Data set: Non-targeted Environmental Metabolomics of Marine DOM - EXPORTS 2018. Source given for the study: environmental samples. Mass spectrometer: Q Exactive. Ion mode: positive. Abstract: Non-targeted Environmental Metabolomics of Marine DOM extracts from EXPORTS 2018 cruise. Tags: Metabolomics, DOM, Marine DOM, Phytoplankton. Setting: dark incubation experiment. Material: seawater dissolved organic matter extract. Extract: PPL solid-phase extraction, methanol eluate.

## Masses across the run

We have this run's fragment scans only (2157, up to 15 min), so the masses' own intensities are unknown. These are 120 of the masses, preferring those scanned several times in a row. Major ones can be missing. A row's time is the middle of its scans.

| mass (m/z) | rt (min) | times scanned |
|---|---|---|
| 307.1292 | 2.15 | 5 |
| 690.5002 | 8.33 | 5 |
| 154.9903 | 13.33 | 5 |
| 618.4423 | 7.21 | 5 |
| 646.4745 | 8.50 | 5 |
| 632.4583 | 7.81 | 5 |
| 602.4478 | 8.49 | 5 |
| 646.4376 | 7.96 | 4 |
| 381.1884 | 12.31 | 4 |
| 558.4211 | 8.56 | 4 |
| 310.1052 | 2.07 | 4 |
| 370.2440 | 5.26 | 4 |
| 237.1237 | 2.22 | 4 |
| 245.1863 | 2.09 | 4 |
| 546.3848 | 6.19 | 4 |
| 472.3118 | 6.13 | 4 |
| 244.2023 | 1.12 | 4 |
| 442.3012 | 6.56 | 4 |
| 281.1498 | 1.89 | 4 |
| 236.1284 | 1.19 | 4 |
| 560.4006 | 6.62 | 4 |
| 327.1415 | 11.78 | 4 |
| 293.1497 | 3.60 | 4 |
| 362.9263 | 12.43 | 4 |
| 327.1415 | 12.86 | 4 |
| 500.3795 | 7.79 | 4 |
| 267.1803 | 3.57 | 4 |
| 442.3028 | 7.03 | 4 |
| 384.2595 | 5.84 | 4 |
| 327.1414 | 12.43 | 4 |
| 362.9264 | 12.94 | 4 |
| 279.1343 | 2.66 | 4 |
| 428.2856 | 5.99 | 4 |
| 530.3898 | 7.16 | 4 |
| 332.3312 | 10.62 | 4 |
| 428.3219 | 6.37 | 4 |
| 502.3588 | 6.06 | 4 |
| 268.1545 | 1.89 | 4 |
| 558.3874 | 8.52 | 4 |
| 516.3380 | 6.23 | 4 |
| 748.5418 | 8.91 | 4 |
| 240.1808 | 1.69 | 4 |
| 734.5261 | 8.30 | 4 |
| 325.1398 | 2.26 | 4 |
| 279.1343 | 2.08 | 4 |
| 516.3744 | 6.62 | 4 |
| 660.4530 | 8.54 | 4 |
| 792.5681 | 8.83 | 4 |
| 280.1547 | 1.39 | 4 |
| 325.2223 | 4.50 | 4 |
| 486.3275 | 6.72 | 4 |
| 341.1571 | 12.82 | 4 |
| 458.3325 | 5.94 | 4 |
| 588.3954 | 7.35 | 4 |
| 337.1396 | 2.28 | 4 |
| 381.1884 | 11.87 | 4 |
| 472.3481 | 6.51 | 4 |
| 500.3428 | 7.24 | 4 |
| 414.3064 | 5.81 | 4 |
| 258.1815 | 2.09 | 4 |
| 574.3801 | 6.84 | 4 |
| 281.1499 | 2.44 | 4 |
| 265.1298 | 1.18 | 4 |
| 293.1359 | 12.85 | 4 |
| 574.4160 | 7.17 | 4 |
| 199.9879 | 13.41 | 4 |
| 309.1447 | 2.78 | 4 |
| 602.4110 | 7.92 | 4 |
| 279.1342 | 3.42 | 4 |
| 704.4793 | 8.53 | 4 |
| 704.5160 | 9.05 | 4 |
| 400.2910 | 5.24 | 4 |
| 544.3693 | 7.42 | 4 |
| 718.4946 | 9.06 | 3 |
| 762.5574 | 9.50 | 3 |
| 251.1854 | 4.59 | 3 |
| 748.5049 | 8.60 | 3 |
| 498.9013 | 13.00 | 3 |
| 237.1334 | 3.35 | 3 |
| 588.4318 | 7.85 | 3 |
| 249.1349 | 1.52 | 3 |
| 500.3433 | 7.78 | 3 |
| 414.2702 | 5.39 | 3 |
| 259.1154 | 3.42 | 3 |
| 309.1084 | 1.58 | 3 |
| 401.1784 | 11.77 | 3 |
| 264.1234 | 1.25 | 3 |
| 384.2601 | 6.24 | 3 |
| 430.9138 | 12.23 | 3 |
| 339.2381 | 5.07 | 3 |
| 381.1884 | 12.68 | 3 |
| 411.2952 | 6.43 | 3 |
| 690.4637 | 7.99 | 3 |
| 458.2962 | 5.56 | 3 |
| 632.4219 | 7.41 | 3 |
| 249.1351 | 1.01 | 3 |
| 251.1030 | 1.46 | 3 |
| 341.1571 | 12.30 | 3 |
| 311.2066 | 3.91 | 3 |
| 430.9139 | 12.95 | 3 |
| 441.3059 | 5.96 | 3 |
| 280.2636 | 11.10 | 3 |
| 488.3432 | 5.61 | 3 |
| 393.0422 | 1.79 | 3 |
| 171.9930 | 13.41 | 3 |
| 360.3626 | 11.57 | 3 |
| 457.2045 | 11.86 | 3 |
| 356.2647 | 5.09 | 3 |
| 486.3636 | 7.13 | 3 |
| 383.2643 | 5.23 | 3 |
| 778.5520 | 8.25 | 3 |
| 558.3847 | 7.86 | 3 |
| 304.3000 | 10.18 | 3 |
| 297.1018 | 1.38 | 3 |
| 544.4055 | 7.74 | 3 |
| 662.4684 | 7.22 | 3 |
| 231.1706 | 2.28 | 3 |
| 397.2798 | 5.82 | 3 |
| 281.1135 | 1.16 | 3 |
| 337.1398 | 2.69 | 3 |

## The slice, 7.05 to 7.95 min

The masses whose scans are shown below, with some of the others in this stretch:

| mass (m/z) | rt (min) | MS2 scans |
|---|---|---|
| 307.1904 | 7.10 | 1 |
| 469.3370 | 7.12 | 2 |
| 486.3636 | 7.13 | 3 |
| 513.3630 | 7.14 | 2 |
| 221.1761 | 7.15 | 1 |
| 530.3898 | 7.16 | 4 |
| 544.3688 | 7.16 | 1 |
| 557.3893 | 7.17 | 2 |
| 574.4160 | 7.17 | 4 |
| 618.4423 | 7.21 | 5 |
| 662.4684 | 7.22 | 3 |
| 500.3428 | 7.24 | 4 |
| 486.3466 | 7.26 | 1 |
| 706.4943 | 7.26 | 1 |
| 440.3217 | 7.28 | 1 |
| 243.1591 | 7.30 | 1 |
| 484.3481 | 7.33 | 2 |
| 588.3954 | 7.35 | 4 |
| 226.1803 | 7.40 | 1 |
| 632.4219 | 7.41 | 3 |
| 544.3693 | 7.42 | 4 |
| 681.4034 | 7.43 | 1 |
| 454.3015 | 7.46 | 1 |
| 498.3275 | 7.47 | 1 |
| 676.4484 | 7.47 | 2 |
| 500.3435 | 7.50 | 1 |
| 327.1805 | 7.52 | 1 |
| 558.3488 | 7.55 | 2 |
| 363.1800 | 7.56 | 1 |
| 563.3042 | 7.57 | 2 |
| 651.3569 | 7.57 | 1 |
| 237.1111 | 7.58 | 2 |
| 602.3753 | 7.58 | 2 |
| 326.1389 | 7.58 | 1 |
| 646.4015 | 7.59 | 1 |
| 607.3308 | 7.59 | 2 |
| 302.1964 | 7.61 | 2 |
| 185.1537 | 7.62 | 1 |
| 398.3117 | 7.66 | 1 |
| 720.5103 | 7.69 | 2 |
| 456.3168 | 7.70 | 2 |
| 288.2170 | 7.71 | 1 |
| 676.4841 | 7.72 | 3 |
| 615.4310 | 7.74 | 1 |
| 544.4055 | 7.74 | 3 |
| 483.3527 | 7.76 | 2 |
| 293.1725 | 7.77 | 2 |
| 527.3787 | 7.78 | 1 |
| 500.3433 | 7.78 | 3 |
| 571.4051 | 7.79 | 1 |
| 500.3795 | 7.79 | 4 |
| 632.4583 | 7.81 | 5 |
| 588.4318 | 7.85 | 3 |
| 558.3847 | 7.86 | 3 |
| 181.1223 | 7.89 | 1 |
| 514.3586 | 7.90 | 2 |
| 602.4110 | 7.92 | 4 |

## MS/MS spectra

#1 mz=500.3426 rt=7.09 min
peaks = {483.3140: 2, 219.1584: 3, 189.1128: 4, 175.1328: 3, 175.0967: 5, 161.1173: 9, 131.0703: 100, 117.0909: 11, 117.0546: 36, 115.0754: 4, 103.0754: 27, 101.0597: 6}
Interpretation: Likely formula C23H46O10 ([M+NH4]+, ion C23H50NO10+). Confidence 0.93.
Peak formulas, by exact mass:
- 101.0597 C5H9O2+
- 103.0754 C5H11O2+
- 115.0754 C6H11O2+
- 117.0546 C5H9O3+
- 117.0909 C6H13O2+
- 131.0703 C6H11O3+
- 161.1173 C8H17O3+
- 175.0967 C8H15O4+
- 189.1128 C9H17O4+

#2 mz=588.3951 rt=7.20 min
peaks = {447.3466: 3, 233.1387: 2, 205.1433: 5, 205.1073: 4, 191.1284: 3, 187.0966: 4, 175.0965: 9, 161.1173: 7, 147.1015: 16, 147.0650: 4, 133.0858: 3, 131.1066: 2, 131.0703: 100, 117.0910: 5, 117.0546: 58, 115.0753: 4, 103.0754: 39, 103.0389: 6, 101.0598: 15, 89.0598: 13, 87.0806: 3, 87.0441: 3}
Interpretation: Likely formula C27H54O12 ([M+NH4]+, ion C27H58NO12+). Confidence 0.98. Class: Carboxylic acids and derivatives.
Chance of each structure for C27H54O12 [M+NH4]+:
- CCOCCOCCOCCOCCOCCOCCOCCOCCOCCOCCC(=O)OC(C)(C)C (0.04)
- CCCCCCOCCOCCOCCOCCOCCOCCOCCOCCOCCOCC(=O)OC (0.04)
- CCC(C)COCCOCCOCCOCCOCCOCCOCCOCCOCCOCCC(=O)OC (0.03)
- CCCCOCCOCCOCCOCCOCCOCCOCCOCCOCCOCCC(=O)OCC (0.03)
- none of these (0.86)
Peak formulas, by exact mass:
- 89.0598 C4H9O2+
- 101.0598 C5H9O2+
- 103.0389 C4H7O3+
- 103.0754 C5H11O2+
- 115.0753 C6H11O2+
- 117.0546 C5H9O3+
- 117.0910 C6H13O2+
- 131.0703 C6H11O3+
- 147.1015 C7H15O3+
- 161.1173 C8H17O3+
- 175.0965 C8H15O4+
- 187.0966 C9H15O4+
- 205.1433 C10H21O4+

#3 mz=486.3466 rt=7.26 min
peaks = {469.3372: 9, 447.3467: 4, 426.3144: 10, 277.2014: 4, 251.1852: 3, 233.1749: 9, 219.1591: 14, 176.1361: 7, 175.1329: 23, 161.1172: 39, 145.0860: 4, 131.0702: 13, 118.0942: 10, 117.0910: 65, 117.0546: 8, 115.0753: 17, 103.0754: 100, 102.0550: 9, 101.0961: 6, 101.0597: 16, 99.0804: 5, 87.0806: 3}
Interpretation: Small ions: 161.1172 C8H17O3+, 131.0702 C6H11O3+, 117.0910 C6H13O2+, 117.0546 C5H9O3+, 115.0753 C6H11O2+, 103.0754 C5H11O2+, 102.0550 C4H8NO2+, 101.0961 C6H13O+, 101.0597 C5H9O2+.

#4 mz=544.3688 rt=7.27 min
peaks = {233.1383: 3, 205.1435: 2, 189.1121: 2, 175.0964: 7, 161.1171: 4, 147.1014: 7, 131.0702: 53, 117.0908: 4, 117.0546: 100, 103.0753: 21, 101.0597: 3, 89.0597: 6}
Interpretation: Likely formula C25H50O11 ([M+NH4]+, ion C25H54NO11+). Confidence 0.99.
Peak formulas, by exact mass:
- 89.0597 C4H9O2+
- 103.0753 C5H11O2+
- 117.0546 C5H9O3+
- 131.0702 C6H11O3+
- 147.1014 C7H15O3+
- 161.1171 C8H17O3+
- 175.0964 C8H15O4+

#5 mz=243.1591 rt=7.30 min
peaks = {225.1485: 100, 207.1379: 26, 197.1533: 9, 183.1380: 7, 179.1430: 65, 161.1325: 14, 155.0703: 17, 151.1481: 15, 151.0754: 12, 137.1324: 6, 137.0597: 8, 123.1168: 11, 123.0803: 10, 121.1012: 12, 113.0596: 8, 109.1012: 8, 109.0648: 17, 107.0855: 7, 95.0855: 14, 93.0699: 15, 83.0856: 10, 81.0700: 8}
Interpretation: Likely formula C13H22O4 ([M+H]+, ion C13H23O4+). Confidence 0.96.
Peak formulas, by exact mass:
- 81.0700 C6H9+ (loss of C7H14O4)
- 83.0856 C6H11+ (loss of C7H12O4)
- 93.0699 C7H9+ (loss of C6H14O4)
- 95.0855 C7H11+ (loss of C6H12O4)
- 107.0855 C8H11+ (loss of C5H12O4)
- 109.0648 C7H9O+ (loss of C6H14O3)
- 109.1012 C8H13+ (loss of C5H10O4)
- 113.0596 C6H9O2+ (loss of C7H14O2)
- 121.1012 C9H13+ (loss of C4H10O4)
- 123.0803 C8H11O+ (loss of C5H12O3)
- 123.1168 C9H15+ (loss of C4H8O4)
- 137.1324 C10H17+ (loss of C3H6O4)
- 151.1481 C11H19+ (loss of C2H4O4)
- 155.0703 C8H11O3+ (loss of C5H12O)
- 161.1325 C12H17+
- 179.1430 C12H19O+ (loss of CH2O2 + H2O)
- 183.1380 C11H19O2+ (loss of C2H4O2)
- 197.1533 C12H21O2+ (loss of CH2O2)
- 207.1379 C13H19O2+ (loss of 2 H2O)
- 225.1485 C13H21O3+ (loss of H2O)

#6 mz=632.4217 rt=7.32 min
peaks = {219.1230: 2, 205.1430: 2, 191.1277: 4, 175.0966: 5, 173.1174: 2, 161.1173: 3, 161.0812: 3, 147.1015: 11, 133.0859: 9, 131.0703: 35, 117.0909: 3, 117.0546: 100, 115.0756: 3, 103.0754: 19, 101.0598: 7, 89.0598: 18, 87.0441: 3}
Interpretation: Likely formula C29H58O13 ([M+NH4]+, ion C29H62NO13+). Confidence 0.93. Class: Carboxylic acids and derivatives.
Peak formulas, by exact mass:
- 89.0598 C4H9O2+
- 101.0598 C5H9O2+
- 103.0754 C5H11O2+
- 117.0546 C5H9O3+
- 131.0703 C6H11O3+
- 133.0859 C6H13O3+
- 147.1015 C7H15O3+
- 175.0966 C8H15O4+
- 191.1277 C9H19O4+

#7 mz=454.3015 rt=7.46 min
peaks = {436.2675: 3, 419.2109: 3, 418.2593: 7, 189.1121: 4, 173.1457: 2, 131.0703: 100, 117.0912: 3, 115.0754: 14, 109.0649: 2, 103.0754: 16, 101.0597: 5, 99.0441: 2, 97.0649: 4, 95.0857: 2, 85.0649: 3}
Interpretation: Formula candidates: C21H44NO9+, score 0.58. If right, neutral C21H40O9, [M+NH4]+. Assuming C21H44NO9+: fragments: 189.1121 C9H17O4+, 131.0703 C6H11O3+, 115.0754 C6H11O2+, 103.0754 C5H11O2+, 101.0597 C5H9O2+.

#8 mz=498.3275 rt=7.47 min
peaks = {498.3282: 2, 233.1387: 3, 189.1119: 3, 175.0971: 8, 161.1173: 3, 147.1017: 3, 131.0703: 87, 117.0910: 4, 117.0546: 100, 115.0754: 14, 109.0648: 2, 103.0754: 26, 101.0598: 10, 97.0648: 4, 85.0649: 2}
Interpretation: Likely formula C23H44O10 ([M+NH4]+, ion C23H48NO10+). Confidence 0.73.
Peak formulas, by exact mass:
- 97.0648 C6H9O+
- 101.0598 C5H9O2+
- 103.0754 C5H11O2+
- 115.0754 C6H11O2+
- 117.0546 C5H9O3+
- 131.0703 C6H11O3+
- 175.0971 C8H15O4+
- 498.3282 precursor

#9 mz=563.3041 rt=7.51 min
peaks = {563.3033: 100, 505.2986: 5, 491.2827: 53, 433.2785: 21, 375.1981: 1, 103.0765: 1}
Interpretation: Likely formula C25H48O12 ([M+Na]+, ion C25H48NaO12+). Confidence 0.94.
Chance of each structure for C25H48O12 [M+Na]+:
- CCCCCC(=O)OCCOCCOCCOCCOCCOCCOCCOCCOCCC(=O)O (0.21)
- none of these (0.79)
Peak formulas, by exact mass:
- 433.2785 C20H42NaO8+ (loss of C5H6O4)
- 491.2827 C22H44NaO10+ (loss of C3H4O2)
- 505.2986 C23H46NaO10+ (loss of C2H2O2)
- 563.3033 precursor

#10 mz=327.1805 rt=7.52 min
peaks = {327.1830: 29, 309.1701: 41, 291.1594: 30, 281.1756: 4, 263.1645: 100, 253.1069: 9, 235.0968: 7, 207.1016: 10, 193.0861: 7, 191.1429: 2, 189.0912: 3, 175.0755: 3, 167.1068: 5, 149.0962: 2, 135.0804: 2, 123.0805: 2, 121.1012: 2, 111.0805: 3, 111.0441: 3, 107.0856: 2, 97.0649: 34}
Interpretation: Composition C17H27O6+; not identified further. Confidence 0.99.
Peak formulas, by exact mass:
- 97.0649 C6H9O+
- 167.1068 C10H15O2+ (loss of C7H12O4)
- 193.0861 C11H13O3+ (loss of C6H14O3)
- 207.1016 C12H15O3+ (loss of C5H12O3)
- 253.1069 C13H17O5+ (loss of C4H10O)
- 263.1645 C16H23O3+ (loss of CH2O2 + H2O)
- 281.1756 C16H25O4+ (loss of CH2O2)
- 291.1594 C17H23O4+ (loss of 2 H2O)
- 309.1701 C17H25O5+ (loss of H2O)
- 327.1830 precursor

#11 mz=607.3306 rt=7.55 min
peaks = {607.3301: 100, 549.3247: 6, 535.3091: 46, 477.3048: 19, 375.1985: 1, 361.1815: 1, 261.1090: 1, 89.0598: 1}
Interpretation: Likely formula C27H52O13 ([M+Na]+, ion C27H52NaO13+). Another ion of the same compound would help confirm this. Confidence 0.93.
Peak formulas, by exact mass:
- 535.3091 C24H48NaO11+ (loss of C3H4O2)
- 549.3247 C25H50NaO11+ (loss of C2H2O2)
- 607.3301 precursor

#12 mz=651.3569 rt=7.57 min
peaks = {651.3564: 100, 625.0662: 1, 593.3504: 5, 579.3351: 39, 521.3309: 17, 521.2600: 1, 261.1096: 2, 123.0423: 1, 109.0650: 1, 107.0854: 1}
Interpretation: Likely formula C29H56O14 ([M+Na]+, ion C29H56NaO14+). Confidence 0.93. Class: Carboxylic acids and derivatives. Another ion of the same compound would help confirm this.
Peak formulas, by exact mass:
- 579.3351 C26H52NaO12+ (loss of C3H4O2)
- 593.3504 C27H54NaO12+ (loss of C2H2O2)
- 651.3564 precursor

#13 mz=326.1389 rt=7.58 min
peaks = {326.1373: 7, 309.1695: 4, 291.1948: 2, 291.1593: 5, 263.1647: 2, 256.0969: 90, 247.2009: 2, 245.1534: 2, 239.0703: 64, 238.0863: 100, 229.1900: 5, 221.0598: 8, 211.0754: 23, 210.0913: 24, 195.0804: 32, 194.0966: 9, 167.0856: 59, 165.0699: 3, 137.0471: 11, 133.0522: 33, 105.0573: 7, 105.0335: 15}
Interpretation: Composition C19H20NO4+; not identified further. Confidence 0.99.
Peak formulas, by exact mass:
- 105.0335 C7H5O+
- 133.0522 C8H7NO+•
- 137.0471 C7H7NO2+•
- 167.0856 C13H11+ (loss of C6H9NO4)
- 194.0966 C14H12N+ (loss of C5H8O4)
- 195.0804 C14H11O+ (loss of C5H9NO3)
- 210.0913 C14H12NO+ (loss of C5H8O3)
- 211.0754 C14H11O2+ (loss of C5H9NO2)
- 221.0598 C15H9O2+ (loss of C4H11NO2)
- 238.0863 C15H12NO2+ (loss of C4H8O2)
- 239.0703 C15H11O3+ (loss of C4H9NO)
- 256.0969 C15H14NO3+ (loss of C4H6O)
- 326.1373 precursor

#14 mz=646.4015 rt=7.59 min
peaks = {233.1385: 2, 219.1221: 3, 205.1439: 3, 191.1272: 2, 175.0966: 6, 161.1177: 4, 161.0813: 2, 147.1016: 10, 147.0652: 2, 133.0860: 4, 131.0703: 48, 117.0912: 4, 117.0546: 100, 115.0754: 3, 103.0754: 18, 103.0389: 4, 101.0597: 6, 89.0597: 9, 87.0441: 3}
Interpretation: Elutes with scan 12, and together they fit one molecule, C29H56O14, as [M+Na]+ there and [M+NH4]+ here. That would make the ion C29H60NO14+.
Chance of each structure for C29H56O14 [M+NH4]+:
- CCOC(=O)CCOCCOCCOCCOCCOCCOCCOCCOCCOCCOCC(=O)OC(C)(C)C (0.08)
- COC(=O)CCOCCOCCOCCOCCOCCOCCOCCOCCOCCOCCC(=O)OC(C)(C)C (0.04)
- none of these (0.88)
Peak formulas, by exact mass:
- 89.0597 C4H9O2+
- 101.0597 C5H9O2+
- 103.0389 C4H7O3+
- 103.0754 C5H11O2+
- 117.0546 C5H9O3+
- 131.0703 C6H11O3+
- 133.0860 C6H13O3+
- 147.1016 C7H15O3+
- 175.0966 C8H15O4+

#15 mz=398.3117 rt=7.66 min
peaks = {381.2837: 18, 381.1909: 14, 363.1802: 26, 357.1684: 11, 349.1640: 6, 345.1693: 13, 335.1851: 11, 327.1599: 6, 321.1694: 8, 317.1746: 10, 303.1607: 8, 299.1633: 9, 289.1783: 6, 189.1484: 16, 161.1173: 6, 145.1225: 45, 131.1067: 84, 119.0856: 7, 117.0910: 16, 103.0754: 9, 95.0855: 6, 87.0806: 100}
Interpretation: Small ions: 161.1173 C8H17O3+, 145.1225 C8H17O2+, 131.1067 C7H15O2+, 119.0856 C9H11+, 117.0910 C6H13O2+, 103.0754 C5H11O2+, 95.0855 C7H11+, 87.0806 C5H11O+.

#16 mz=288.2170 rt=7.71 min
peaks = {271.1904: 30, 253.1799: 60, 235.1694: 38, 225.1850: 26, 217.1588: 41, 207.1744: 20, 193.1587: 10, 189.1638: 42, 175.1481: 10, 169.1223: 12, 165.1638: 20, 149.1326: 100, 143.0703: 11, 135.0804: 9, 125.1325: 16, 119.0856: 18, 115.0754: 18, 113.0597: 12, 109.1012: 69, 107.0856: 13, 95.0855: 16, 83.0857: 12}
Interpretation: Likely formula C15H26O4 ([M+NH4]+, ion C15H30NO4+). Confidence 0.98.
Peak formulas, by exact mass:
- 83.0857 C6H11+
- 95.0855 C7H11+ (loss of C8H19NO4)
- 107.0856 C8H11+
- 109.1012 C8H13+ (loss of C7H17NO4)
- 113.0597 C6H9O2+ (loss of C9H21NO2)
- 115.0754 C6H11O2+ (loss of C9H19NO2)
- 119.0856 C9H11+
- 125.1325 C9H17+ (loss of C6H13NO4)
- 135.0804 C9H11O+
- 143.0703 C7H11O3+ (loss of C8H19NO)
- 149.1326 C11H17+
- 165.1638 C12H21+ (loss of C3H9NO4)
- 169.1223 C10H17O2+ (loss of C5H13NO2)
- 175.1481 C13H19+
- 189.1638 C14H21+
- 193.1587 C13H21O+
- 207.1744 C14H23O+
- 217.1588 C15H21O+
- 225.1850 C14H25O2+ (loss of CH5NO2)
- 235.1694 C15H23O2+ (loss of 2 H2O + NH3)
- 253.1799 C15H25O3+ (loss of H2O + NH3)
- 271.1904 C15H27O4+ (loss of NH3)

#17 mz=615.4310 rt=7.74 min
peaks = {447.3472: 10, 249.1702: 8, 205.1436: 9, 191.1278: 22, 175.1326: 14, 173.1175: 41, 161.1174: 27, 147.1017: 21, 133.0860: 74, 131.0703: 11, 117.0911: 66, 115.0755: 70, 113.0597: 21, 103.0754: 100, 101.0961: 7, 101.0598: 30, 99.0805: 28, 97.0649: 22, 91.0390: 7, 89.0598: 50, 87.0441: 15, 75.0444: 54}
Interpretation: Likely formula C30H62O12 ([M+H]+, ion C30H63O12+). Confidence 0.82. Class: Organooxygen compounds.
Peak formulas, by exact mass:
- 75.0444 C3H7O2+
- 87.0441 C4H7O2+
- 89.0598 C4H9O2+
- 91.0390 C3H7O3+
- 97.0649 C6H9O+
- 99.0805 C6H11O+
- 101.0598 C5H9O2+
- 101.0961 C6H13O+
- 103.0754 C5H11O2+
- 113.0597 C6H9O2+
- 115.0755 C6H11O2+
- 117.0911 C6H13O2+
- 131.0703 C6H11O3+
- 133.0860 C6H13O3+
- 147.1017 C7H15O3+
- 161.1174 C8H17O3+
- 173.1175 C9H17O3+
- 175.1326 C9H19O3+
- 191.1278 C9H19O4+
- 205.1436 C10H21O4+
- 249.1702 C12H25O5+

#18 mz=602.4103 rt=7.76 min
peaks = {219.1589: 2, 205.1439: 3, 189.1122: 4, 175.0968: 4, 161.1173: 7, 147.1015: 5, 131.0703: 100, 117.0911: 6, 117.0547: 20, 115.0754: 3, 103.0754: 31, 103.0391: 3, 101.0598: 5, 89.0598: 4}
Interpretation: Likely formula C28H56O12 ([M+NH4]+, ion C28H60NO12+). Confidence 0.93.
Peak formulas, by exact mass:
- 101.0598 C5H9O2+
- 103.0754 C5H11O2+
- 117.0547 C5H9O3+
- 117.0911 C6H13O2+
- 131.0703 C6H11O3+
- 147.1015 C7H15O3+
- 161.1173 C8H17O3+
- 175.0968 C8H15O4+
- 189.1122 C9H17O4+

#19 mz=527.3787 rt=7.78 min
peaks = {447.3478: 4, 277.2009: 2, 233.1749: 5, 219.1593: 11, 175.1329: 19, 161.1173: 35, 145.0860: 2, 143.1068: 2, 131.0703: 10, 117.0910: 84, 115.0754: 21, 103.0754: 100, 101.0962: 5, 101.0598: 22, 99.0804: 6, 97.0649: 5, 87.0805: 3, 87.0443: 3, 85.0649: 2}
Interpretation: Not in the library, but it fragments like PPG (8) (CC(O)COC(C)COC(C)COC(C)COC(C)COC(C)COC(C)COC(C)CO) offset by +44.0262 = +C2H4O. So [M+H]+ of C26H54O10. The scaffold is a hypothesis.
Peak formulas, by exact mass:
- 99.0804 C6H11O+
- 101.0598 C5H9O2+
- 101.0962 C6H13O+
- 103.0754 C5H11O2+
- 115.0754 C6H11O2+
- 117.0910 C6H13O2+
- 143.1068 C8H15O2+
- 161.1173 C8H17O3+
- 175.1329 C9H19O3+
- 219.1593 C11H23O4+
- 233.1749 C12H25O4+
- 277.2009 C14H29O5+

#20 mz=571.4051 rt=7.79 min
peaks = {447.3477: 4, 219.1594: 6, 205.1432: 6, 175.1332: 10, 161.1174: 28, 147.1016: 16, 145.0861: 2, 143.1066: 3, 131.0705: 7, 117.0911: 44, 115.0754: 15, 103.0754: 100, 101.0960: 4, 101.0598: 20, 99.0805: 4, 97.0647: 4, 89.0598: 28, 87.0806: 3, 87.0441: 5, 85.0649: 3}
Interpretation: Likely formula C28H58O11 ([M+H]+, ion C28H59O11+). Confidence 0.93. Class: Organooxygen compounds.
Chance of each structure for C28H58O11 [M+H]+:
- COCC(O)COC(C)COC(C)COC(C)COC(C)COC(C)COC(C)COC(C)COC(C)CO (0.09)
- CC(CO)OCC(C)OCC(C)OCC(C)OCC(C)OCC(C)OCC(C)OCC(C)OCCOCCO (in silico) (0.04)
- none of these (0.87)
Peak formulas, by exact mass:
- 87.0441 C4H7O2+
- 89.0598 C4H9O2+
- 99.0805 C6H11O+
- 101.0598 C5H9O2+
- 101.0960 C6H13O+
- 103.0754 C5H11O2+
- 115.0754 C6H11O2+
- 117.0911 C6H13O2+
- 131.0705 C6H11O3+
- 147.1016 C7H15O3+
- 161.1174 C8H17O3+
- 175.1332 C9H19O3+
- 205.1432 C10H21O4+
- 219.1594 C11H23O4+

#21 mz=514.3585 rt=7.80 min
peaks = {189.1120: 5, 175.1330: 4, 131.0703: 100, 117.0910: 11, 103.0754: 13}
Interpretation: Likely formula C24H48O10 ([M+NH4]+, ion C24H52NO10+). Confidence 0.98. Class: Organooxygen compounds.
Chance of each structure for C24H48O10 [M+NH4]+:
- CC(O)COC(C)COC(C)COC(C)COC(C)COC(C)COC(C)COC(C)C(=O)O (in silico) (0.13)
- CC(O)COC(C)COC(C)COC(C)COC(C)COC(C)COC(C)COCCC(=O)O (0.10)
- CC(O)COC(C)COC(C)COC(C)C(=O)OC(C)COC(C)COC(C)COC(C)CO (0.04)
- none of these (0.73)
Peak formulas, by exact mass:
- 103.0754 C5H11O2+
- 117.0910 C6H13O2+
- 131.0703 C6H11O3+
- 189.1120 C9H17O4+

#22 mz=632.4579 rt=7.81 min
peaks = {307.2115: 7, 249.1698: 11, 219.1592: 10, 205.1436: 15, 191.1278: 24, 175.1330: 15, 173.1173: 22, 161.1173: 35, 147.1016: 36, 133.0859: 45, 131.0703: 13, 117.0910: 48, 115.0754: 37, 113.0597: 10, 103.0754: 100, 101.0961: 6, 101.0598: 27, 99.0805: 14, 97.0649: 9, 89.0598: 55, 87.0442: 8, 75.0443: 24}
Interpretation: Elutes with scan 17, and the two masses fit one molecule, C30H62O12, as [M+H]+ there and [M+NH4]+ here. That would make the ion C30H66NO12+.
Peak formulas, by exact mass:
- 75.0443 C3H7O2+
- 87.0442 C4H7O2+
- 89.0598 C4H9O2+
- 97.0649 C6H9O+
- 99.0805 C6H11O+
- 101.0598 C5H9O2+
- 101.0961 C6H13O+
- 103.0754 C5H11O2+
- 113.0597 C6H9O2+
- 115.0754 C6H11O2+
- 117.0910 C6H13O2+
- 131.0703 C6H11O3+
- 133.0859 C6H13O3+
- 147.1016 C7H15O3+
- 161.1173 C8H17O3+
- 173.1173 C9H17O3+
- 175.1330 C9H19O3+
- 191.1278 C9H19O4+
- 205.1436 C10H21O4+
- 219.1592 C11H23O4+
- 249.1698 C12H25O5+
- 307.2115 C15H31O6+

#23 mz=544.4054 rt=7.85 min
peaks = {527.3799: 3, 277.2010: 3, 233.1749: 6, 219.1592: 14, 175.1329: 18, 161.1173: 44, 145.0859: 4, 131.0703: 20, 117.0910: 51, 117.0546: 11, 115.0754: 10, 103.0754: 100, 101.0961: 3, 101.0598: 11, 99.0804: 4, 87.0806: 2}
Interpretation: Appears at about the same time as scan 19, and together they fit one molecule, C26H54O10, as [M+H]+ there and [M+NH4]+ here. So this ion is probably C26H58NO10+.
Peak formulas, by exact mass:
- 101.0598 C5H9O2+
- 103.0754 C5H11O2+
- 115.0754 C6H11O2+
- 117.0546 C5H9O3+
- 117.0910 C6H13O2+
- 131.0703 C6H11O3+
- 145.0859 C7H13O3+
- 161.1173 C8H17O3+
- 175.1329 C9H19O3+
- 219.1592 C11H23O4+
- 233.1749 C12H25O4+

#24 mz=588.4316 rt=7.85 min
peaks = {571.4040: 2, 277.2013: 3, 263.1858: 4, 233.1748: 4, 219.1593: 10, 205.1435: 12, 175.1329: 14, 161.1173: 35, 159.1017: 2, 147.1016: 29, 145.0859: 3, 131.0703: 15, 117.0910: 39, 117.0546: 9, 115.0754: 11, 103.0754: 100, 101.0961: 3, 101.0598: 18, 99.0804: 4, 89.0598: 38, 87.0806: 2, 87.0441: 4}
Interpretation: Elutes with scan 20, and together they fit one molecule, C28H58O11, as [M+H]+ there and [M+NH4]+ here. The ion is then C28H62NO11+.
Peak formulas, by exact mass:
- 87.0441 C4H7O2+
- 89.0598 C4H9O2+
- 101.0598 C5H9O2+
- 103.0754 C5H11O2+
- 115.0754 C6H11O2+
- 117.0546 C5H9O3+
- 117.0910 C6H13O2+
- 131.0703 C6H11O3+
- 147.1016 C7H15O3+
- 161.1173 C8H17O3+
- 175.1329 C9H19O3+
- 205.1435 C10H21O4+
- 219.1593 C11H23O4+
- 233.1748 C12H25O4+

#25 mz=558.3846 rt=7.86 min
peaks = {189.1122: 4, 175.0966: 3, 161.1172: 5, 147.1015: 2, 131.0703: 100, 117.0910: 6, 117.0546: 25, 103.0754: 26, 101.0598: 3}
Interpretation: Likely formula C26H52O11 ([M+NH4]+, ion C26H56NO11+). Confidence 0.96.
Peak formulas, by exact mass:
- 103.0754 C5H11O2+
- 117.0546 C5H9O3+
- 117.0910 C6H13O2+
- 131.0703 C6H11O3+
- 161.1172 C8H17O3+
- 189.1122 C9H17O4+

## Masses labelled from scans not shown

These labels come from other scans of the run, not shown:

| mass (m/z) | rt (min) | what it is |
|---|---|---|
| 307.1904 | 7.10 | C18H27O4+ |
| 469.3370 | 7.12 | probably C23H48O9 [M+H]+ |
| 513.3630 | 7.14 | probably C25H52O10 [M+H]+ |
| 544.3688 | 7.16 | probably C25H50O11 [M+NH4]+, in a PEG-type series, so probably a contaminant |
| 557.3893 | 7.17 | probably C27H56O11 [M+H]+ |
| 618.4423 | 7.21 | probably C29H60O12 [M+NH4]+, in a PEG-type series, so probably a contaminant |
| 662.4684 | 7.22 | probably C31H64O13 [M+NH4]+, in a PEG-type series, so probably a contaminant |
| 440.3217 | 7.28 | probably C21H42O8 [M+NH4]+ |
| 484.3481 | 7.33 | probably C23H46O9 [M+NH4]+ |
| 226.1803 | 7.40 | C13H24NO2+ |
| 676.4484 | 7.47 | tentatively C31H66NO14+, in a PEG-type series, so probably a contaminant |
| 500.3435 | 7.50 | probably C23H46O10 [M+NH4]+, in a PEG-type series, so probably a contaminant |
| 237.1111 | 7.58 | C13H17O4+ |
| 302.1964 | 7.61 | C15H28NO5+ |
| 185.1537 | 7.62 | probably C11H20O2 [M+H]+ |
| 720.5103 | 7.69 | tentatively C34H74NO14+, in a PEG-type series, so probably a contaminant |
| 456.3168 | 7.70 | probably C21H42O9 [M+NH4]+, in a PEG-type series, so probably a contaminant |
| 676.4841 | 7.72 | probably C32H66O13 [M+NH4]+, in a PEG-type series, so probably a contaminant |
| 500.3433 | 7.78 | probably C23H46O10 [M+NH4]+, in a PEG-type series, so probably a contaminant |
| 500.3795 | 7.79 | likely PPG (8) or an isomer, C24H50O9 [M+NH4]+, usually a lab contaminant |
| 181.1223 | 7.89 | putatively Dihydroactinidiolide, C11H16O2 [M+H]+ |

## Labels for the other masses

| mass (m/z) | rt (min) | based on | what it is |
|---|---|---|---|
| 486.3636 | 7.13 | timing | probably [M+NH4]+ of the molecule that gives 469.3370 (C23H48O9) |
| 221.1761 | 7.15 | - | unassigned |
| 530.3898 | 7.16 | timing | probably [M+NH4]+ of the molecule that gives 513.3630 (C25H52O10) |
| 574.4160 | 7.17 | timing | probably [M+NH4]+ of the molecule that gives 557.3893 (C27H56O11) |
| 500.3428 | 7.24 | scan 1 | probably C23H46O10 [M+NH4]+, in a PEG-type series, so probably a contaminant |
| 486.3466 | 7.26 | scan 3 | unassigned |
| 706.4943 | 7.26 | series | probably a PEG-type polymer or detergent, one of a series with steps of C2H4O |
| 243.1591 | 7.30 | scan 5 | probably C13H22O4 [M+H]+ |
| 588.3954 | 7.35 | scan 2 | probably C27H54O12 [M+NH4]+, in a PEG-type series, so probably a contaminant |
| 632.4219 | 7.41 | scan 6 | probably C29H58O13 [M+NH4]+, in a PEG-type series, so probably a contaminant |
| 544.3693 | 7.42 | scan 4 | probably C25H50O11 [M+NH4]+, in a PEG-type series, so probably a contaminant |
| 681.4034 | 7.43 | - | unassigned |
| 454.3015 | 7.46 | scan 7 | unassigned |
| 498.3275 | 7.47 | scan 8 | probably C23H44O10 [M+NH4]+ |
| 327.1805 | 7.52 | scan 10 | C17H27O6+ |
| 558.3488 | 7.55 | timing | probably [M+NH4]+ of the molecule that gives 563.3042 (C25H48O12) |
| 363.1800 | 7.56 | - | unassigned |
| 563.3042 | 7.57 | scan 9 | probably C25H48O12 [M+Na]+ |
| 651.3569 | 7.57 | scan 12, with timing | probably [M+Na]+ of the molecule that gives 646.4015 (C29H56O14) |
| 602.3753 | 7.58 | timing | probably [M+NH4]+ of the molecule that gives 607.3308 (C27H52O13) |
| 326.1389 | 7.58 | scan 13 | C19H20NO4+ |
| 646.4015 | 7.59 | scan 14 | probably C29H56O14 [M+NH4]+ |
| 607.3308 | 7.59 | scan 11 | probably C27H52O13 [M+Na]+ |
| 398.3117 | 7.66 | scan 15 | unassigned |
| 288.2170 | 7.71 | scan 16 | probably C15H26O4 [M+NH4]+ |
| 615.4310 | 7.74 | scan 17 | probably C30H62O12 [M+H]+ |
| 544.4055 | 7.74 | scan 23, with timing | probably [M+NH4]+ of the molecule that gives 527.3787 (C26H54O10) |
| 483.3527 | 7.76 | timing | probably [M+H]+ of the molecule that gives 500.3795 (likely PPG (8) or an isomer), usually a lab contaminant |
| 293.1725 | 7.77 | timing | probably [M+Na]+ of the molecule that gives 288.2170 (C15H26O4) |
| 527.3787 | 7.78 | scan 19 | probably C26H54O10 [M+H]+ |
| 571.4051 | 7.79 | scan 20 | probably C28H58O11 [M+H]+ |
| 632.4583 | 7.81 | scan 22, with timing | probably [M+NH4]+ of the molecule that gives 615.4310 (C30H62O12) |
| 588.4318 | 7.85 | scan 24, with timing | probably [M+NH4]+ of the molecule that gives 571.4051 (C28H58O11) |
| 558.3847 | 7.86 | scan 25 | probably C26H52O11 [M+NH4]+, in a PEG-type series, so probably a contaminant |
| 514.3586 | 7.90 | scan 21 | probably C24H48O10 [M+NH4]+, in a PEG-type series, so probably a contaminant |
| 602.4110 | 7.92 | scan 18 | probably C28H56O12 [M+NH4]+, in a PEG-type series, so probably a contaminant |

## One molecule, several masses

- At 7.12 min, 2 masses probably come from one molecule, C23H48O9: 469.3370 [M+H]+ and 486.3636 [M+NH4]+.
- At 7.14 min, 2 masses probably come from one molecule, C25H52O10: 513.3630 [M+H]+ and 530.3898 [M+NH4]+.
- At 7.17 min, 2 masses probably come from one molecule, C27H56O11: 557.3893 [M+H]+ and 574.4160 [M+NH4]+.
- At 7.57 min, 2 masses probably come from one molecule, C25H48O12: 563.3042 [M+Na]+ and 558.3488 [M+NH4]+.
- At 7.59 min, 2 masses probably come from one molecule, C29H56O14: 646.4015 [M+NH4]+ and 651.3569 [M+Na]+.
- At 7.59 min, 2 masses probably come from one molecule, C27H52O13: 607.3308 [M+Na]+ and 602.3753 [M+NH4]+.
- At 7.71 min, 2 masses probably come from one molecule, C15H26O4: 288.2170 [M+NH4]+ and 293.1725 [M+Na]+.
- At 7.74 min, 2 masses probably come from one molecule, C30H62O12: 615.4310 [M+H]+ and 632.4583 [M+NH4]+.
- At 7.78 min, 2 masses probably come from one molecule, C26H54O10: 527.3787 [M+H]+ and 544.4055 [M+NH4]+.
- At 7.79 min, 2 masses probably come from one molecule, C28H58O11: 571.4051 [M+H]+ and 588.4318 [M+NH4]+.
- At 7.79 min, 2 masses probably come from one molecule, likely PPG (8) or an isomer (C24H50O9), usually a lab contaminant: 500.3795 [M+NH4]+ and 483.3527 [M+H]+.